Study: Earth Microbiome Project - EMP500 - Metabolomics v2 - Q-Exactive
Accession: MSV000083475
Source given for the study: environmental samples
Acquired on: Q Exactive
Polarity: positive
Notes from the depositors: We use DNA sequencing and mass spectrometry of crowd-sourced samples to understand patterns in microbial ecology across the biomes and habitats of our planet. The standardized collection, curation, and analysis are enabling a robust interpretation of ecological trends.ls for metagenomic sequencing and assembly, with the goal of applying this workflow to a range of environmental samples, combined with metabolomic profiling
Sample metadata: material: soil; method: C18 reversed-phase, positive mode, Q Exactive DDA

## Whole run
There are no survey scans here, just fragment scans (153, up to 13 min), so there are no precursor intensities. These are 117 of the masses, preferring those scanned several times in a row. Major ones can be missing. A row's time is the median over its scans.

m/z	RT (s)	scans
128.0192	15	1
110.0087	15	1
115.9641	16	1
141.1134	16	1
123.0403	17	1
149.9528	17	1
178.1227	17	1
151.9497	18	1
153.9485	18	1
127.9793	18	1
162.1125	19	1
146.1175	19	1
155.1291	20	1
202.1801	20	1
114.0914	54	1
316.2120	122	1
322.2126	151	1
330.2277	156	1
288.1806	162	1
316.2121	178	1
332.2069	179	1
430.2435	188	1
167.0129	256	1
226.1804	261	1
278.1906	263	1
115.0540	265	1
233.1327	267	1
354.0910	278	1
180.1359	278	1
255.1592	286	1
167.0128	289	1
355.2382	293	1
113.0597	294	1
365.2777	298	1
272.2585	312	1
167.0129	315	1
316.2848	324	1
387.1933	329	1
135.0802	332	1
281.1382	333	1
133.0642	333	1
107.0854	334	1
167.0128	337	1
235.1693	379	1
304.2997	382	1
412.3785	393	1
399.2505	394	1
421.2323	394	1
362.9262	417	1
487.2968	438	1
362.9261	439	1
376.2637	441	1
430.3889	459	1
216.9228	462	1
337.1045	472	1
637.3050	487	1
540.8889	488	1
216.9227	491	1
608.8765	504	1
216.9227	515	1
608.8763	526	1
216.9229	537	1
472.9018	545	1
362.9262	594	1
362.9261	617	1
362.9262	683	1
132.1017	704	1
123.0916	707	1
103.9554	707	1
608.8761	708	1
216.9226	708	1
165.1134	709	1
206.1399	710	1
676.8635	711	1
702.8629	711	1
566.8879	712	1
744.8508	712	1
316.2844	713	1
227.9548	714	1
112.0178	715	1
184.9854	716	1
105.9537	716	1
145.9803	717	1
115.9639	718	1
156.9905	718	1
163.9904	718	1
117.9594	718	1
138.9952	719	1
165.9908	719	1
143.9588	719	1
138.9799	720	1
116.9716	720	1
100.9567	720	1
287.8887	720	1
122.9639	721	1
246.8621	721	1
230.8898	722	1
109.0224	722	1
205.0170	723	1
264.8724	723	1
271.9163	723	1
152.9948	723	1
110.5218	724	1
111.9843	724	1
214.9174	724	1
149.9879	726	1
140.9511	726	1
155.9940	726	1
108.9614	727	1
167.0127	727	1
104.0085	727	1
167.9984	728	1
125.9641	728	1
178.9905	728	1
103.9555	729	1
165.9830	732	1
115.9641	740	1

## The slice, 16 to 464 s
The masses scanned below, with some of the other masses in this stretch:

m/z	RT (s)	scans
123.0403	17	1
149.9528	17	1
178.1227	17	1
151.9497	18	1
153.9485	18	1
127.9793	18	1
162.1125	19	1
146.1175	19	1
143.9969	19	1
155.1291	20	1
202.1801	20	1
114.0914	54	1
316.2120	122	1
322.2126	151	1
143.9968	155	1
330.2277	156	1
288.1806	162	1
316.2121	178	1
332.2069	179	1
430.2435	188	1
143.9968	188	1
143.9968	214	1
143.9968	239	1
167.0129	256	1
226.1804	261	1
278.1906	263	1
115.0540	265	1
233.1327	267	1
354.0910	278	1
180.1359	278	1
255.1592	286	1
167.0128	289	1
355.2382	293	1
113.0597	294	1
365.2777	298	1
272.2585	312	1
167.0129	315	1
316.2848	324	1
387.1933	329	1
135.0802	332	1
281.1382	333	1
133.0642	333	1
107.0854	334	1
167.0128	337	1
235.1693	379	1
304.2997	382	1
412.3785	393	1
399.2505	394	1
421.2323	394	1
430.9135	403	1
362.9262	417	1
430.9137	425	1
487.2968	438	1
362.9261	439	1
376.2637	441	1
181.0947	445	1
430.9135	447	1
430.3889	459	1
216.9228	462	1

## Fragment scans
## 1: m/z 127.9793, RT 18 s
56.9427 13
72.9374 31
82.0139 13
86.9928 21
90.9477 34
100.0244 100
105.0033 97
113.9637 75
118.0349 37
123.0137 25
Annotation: Reads as inorganic or metal-containing ion. (p = 0.80)

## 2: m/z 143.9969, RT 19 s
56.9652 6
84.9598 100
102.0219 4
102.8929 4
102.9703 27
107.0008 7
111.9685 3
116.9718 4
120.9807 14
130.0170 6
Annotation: Reads as inorganic or metal-containing ion. (p = 0.80)

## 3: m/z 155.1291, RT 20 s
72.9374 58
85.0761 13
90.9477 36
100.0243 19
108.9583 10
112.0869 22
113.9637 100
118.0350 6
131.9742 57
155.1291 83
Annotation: Composition C7H15N4+; not identified further. This ion alone may not settle the call. Much of the strong signal is not assigned to this ion.

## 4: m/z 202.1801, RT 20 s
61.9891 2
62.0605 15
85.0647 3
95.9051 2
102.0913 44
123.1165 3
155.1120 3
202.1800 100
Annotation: [M+H]+ of C11H23NO2, probably 4-Hydroxy-1-(2-hydroxyethyl)-2,2,6,6-tetramethylpiperidine, CC1(C)CC(O)CC(C)(C)N1CCO. (p = 0.78). Likely class: Piperidines.
Candidates for C11H23NO2 [M+H]+, with the chance of each:
- 4-Hydroxy-1-(2-hydroxyethyl)-2,2,6,6-tetramethylpiperidine, CC1(C)CC(O)CC(C)(C)N1CCO (0.78)
- 1-(2-hydroxyethyl)-2,2,5,6-tetramethylpiperidin-4-ol, CC1C(O)CC(C)(C)N(CCO)C1C (0.04)
- 1-(2-hydroxyethyl)-2,2,5,5-tetramethylpiperidin-4-ol, CC1(C)CN(CCO)C(C)(C)CC1O (0.04)
- none of these (0.14)

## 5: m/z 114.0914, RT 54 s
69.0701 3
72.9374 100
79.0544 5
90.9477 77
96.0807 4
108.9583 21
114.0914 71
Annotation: Ion formula probably C6H12NO+. Much of the strong signal is not assigned to this ion.

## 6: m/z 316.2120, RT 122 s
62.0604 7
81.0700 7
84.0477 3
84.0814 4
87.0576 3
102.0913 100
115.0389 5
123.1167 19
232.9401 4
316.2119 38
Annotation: C16H30NO5+; most likely C16H29NO5 as [M+H]+. No structure assigned. (p = 0.89). Likely class: Fatty Acyls.
Candidates for C16H29NO5 [M+H]+, with the chance of each:
- COC(=O)CCC(=O)OCCN1C(C)(C)CC(O)CC1(C)C (0.11)
- CC1(C)CC(OC(=O)CCCC(=O)O)CC(C)(C)N1CCO (in silico) (0.03)
- COC(=O)CCC(=O)OC1CC(C)(C)N(CCO)C(C)(C)C1 (in silico) (0.03)
- none of these (0.83)

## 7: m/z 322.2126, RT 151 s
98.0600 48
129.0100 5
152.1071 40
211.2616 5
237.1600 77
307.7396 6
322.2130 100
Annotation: C17H28N3O3+; most likely C17H27N3O3 as [M+H]+. No structure assigned. (p = 0.73)

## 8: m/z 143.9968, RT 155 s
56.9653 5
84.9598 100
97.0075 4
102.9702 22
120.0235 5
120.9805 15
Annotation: Reads as calcium adduct ion (CaC4H5N2Na+). (p = 0.80)

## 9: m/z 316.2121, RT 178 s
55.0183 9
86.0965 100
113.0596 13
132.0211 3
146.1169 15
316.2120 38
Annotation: C16H30NO5+; most likely C16H29NO5 as [M+H]+. No structure assigned. (p = 0.79) Likely class: Carboxylic acids and derivatives. A better scan would help confirm this.

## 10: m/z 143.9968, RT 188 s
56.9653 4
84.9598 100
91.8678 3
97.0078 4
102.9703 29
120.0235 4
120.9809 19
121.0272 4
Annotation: Reads as calcium adduct ion (CaC4H5N2Na+). (p = 0.80)

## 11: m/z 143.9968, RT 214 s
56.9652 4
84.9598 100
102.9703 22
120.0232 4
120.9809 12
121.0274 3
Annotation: Reads as calcium adduct ion (CaC4H5N2Na+). (p = 0.80)

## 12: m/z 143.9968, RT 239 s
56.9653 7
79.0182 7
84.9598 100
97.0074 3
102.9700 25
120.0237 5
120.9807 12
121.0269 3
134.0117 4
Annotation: Reads as inorganic or metal-containing ion. (p = 0.80)

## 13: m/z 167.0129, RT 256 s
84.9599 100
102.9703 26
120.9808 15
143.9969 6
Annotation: Reads as inorganic or metal-containing ion. (p = 0.80)

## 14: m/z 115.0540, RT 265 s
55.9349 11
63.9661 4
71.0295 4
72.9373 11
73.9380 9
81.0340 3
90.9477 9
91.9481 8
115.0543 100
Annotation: Reads as inorganic or metal-containing ion. A better scan would help confirm this. (p = 0.78)

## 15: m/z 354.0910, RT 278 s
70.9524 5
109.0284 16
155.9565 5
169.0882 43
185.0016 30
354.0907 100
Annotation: [M+H]+ of C18H15N3O3S; best candidate, uncertain: 3-[(4-anilinophenyl)diazenyl]benzene-1-sulfonic acid, O=S(=O)(O)c1cccc(N=Nc2ccc(Nc3ccccc3)cc2)c1. (p = 0.69).
Candidates for C18H15N3O3S [M+H]+, with the chance of each:
- 3-[(4-anilinophenyl)diazenyl]benzene-1-sulfonic acid, O=S(=O)(O)c1cccc(N=Nc2ccc(Nc3ccccc3)cc2)c1 (0.69)
- none of these (0.31)

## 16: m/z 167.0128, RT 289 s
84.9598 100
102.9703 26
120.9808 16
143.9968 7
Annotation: Reads as inorganic or metal-containing ion. (p = 0.80)

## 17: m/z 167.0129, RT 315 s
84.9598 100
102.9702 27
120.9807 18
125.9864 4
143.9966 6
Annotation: Reads as inorganic or metal-containing ion. (p = 0.80)

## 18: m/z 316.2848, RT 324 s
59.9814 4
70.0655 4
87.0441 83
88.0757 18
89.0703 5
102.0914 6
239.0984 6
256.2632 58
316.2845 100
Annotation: Precursor loses C2H4O2 to 256.2632. Tentatively 2-[dodecyl(2-hydroxyethyl)amino]ethyl acetate, CCCCCCCCCCCCN(CCO)CCOC(C)=O or a related isomer (C18H37NO3, [M+H]+). (p = 0.51).
Candidates for C18H37NO3 [M+H]+, with the chance of each:
- 2-[dodecyl(2-hydroxyethyl)amino]ethyl acetate, CCCCCCCCCCCCN(CCO)CCOC(C)=O (0.35)
- none of these (0.65)

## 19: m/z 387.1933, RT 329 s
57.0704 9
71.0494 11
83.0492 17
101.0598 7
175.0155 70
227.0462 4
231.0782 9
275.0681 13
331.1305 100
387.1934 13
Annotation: Precursor loses C4H8 to 331.1305. Formula candidates: C19H32O6P+, score 0.59; C24H28NaO3+, score 0.10. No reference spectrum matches.

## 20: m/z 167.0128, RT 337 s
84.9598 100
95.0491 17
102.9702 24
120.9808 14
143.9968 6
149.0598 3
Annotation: Reads as inorganic or metal-containing ion. (p = 0.80)

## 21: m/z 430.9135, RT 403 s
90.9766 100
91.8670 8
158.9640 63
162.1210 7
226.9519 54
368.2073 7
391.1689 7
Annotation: Reads as salt cluster ion. (p = 0.84)

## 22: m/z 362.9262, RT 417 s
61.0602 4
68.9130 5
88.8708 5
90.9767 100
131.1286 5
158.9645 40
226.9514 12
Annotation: Reads as salt cluster ion. (p = 0.94)

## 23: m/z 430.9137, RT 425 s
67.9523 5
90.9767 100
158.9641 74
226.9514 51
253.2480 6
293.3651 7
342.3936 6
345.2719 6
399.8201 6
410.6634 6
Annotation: Reads as salt cluster ion. (p = 0.84)

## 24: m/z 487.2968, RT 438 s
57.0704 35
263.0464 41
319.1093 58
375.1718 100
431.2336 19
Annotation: Precursor loses C4H8 to 431.2336. [M+H]+ of C29H43O4P; best candidate, uncertain: CC(C)(C)c1cc2c(c(C(C)(C)C)c1)OP(=O)(O)Oc1c(cc(C(C)(C)C)cc1C(C)(C)C)C2. (p = 0.53).
Candidates for C29H43O4P [M+H]+, with the chance of each:
- CC(C)(C)c1cc2c(c(C(C)(C)C)c1)OP(=O)(O)Oc1c(cc(C(C)(C)C)cc1C(C)(C)C)C2 (0.53)
- CC(C)(C)c1ccc2c(C(C)(C)C)c1Cc1c(C(C)(C)C)ccc(c1C(C)(C)C)OP(=O)(O)O2 (0.04)
- COP1(=O)Oc2c(cc(C(C)(C)C)cc2C(C)(C)C)-c2cc(C(C)(C)C)cc(C(C)(C)C)c2O1 (0.04)
- CC(C)(C)c1cc2c(c(C(C)(C)C)c1)Cc1c(cc(C(C)(C)C)cc1C(C)(C)C)OP(=O)(O)O2 (0.04)
- none of these (0.35)

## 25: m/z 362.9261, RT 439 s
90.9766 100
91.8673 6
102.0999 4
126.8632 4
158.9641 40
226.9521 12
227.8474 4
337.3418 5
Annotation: Reads as salt cluster ion. (p = 0.94)

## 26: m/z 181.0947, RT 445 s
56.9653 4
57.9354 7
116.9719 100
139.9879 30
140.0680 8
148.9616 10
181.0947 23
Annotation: Ion formula probably C7H14N2NaO2+. Much of the strong signal is not assigned to this ion.

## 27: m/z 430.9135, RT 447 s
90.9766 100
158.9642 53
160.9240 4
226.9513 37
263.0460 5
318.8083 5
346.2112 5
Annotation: Reads as salt cluster ion. (p = 0.84)

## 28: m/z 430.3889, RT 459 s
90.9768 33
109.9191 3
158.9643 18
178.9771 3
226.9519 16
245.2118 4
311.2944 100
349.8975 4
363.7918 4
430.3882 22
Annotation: Tentatively bis(2-hydroxyethyl)-methyl-(2-octadecanoyloxyethyl)azanium, CCCCCCCCCCCCCCCCCC(=O)OCC[N+](C)(CCO)CCO or a related isomer (C25H52NO4, [M]+). A better scan would help confirm this. (p = 0.55)

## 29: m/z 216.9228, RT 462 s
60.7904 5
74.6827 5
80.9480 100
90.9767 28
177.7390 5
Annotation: Reads as salt cluster ion (C2H2O4ClNa4+). (p = 0.97)

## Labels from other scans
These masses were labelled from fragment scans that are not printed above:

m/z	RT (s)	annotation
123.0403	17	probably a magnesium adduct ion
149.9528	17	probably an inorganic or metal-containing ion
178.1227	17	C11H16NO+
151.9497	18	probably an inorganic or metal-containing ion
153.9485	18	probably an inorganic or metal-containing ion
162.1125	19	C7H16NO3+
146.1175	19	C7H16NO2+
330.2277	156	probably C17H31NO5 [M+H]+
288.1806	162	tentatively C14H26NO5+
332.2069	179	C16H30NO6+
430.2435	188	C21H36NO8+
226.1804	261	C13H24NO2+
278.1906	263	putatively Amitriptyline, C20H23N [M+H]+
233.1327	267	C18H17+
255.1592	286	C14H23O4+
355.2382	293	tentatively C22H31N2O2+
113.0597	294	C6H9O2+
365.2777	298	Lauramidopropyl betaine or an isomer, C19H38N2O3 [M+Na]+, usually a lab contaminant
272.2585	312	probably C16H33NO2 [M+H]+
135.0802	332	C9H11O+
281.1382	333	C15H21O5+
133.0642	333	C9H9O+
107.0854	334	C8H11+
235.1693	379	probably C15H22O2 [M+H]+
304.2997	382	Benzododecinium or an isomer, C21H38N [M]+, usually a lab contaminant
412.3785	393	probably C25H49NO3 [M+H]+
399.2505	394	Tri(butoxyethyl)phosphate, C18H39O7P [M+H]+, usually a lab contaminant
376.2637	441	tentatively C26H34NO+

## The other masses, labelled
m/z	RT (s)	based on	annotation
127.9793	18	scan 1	probably an inorganic or metal-containing ion
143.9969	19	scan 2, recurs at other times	probably an inorganic or metal-containing ion (perhaps background, or a peak's tail)
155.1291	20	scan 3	probably C7H15N4+ (the spectrum may be mixed)
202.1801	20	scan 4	likely 4-Hydroxy-1-(2-hydroxyethyl)-2,2,6,6-tetramethylpiperidine, C11H23NO2 [M+H]+, usually a lab contaminant
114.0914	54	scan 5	tentatively C6H12NO+ (the spectrum may be mixed)
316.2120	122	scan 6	probably C16H29NO5 [M+H]+
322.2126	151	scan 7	probably C17H27N3O3 [M+H]+
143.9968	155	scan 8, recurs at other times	probably a calcium adduct ion (perhaps background, or a peak's tail)
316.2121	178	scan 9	probably C16H29NO5 [M+H]+
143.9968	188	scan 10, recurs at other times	probably a calcium adduct ion (perhaps background, or a peak's tail)
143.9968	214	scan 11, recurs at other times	probably a calcium adduct ion (perhaps background, or a peak's tail)
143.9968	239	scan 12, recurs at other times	probably an inorganic or metal-containing ion (perhaps background, or a peak's tail)
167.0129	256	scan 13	probably an inorganic or metal-containing ion
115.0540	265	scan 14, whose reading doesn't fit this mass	unknown
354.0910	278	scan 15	tentatively 3-[(4-anilinophenyl)diazenyl]benzene-1-sulfonic acid, C18H15N3O3S [M+H]+, usually a lab contaminant
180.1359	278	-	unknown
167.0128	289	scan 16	probably an inorganic or metal-containing ion
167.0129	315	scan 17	probably an inorganic or metal-containing ion
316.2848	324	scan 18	tentatively 2-[dodecyl(2-hydroxyethyl)amino]ethyl acetate or an isomer, C18H37NO3 [M+H]+, usually a lab contaminant
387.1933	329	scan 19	unknown
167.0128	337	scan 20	probably an inorganic or metal-containing ion
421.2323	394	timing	probably [M+Na]+ of the molecule that gives 399.2505 (Tri(butoxyethyl)phosphate), usually a lab contaminant
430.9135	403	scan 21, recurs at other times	probably a salt cluster ion (perhaps background, or a peak's tail)
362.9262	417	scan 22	probably a salt cluster ion
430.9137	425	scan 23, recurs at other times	probably a salt cluster ion (perhaps background, or a peak's tail)
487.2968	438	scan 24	tentatively CC(C)(C)c1cc2c(c(C(C)(C)C)c1)OP(=O)(O)Oc1c(cc(C(C)(C)C)cc1C(C)(C)C)C2, C29H43O4P [M+H]+, usually a lab contaminant
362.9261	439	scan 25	probably a salt cluster ion
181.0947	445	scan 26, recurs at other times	tentatively C7H14N2NaO2+ (the spectrum may be mixed) (perhaps background, or a peak's tail)
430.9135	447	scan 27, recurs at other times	probably a salt cluster ion (perhaps background, or a peak's tail)
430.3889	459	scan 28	tentatively bis(2-hydroxyethyl)-methyl-(2-octadecanoyloxyethyl)azanium or an isomer, C25H52NO4 [M]+, usually a lab contaminant
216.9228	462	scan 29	probably a salt cluster ion

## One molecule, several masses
- At 394 s, 2 masses probably come from one molecule, Tri(butoxyethyl)phosphate (C18H39O7P), usually a lab contaminant: 399.2505 [M+H]+ and 421.2323 [M+Na]+.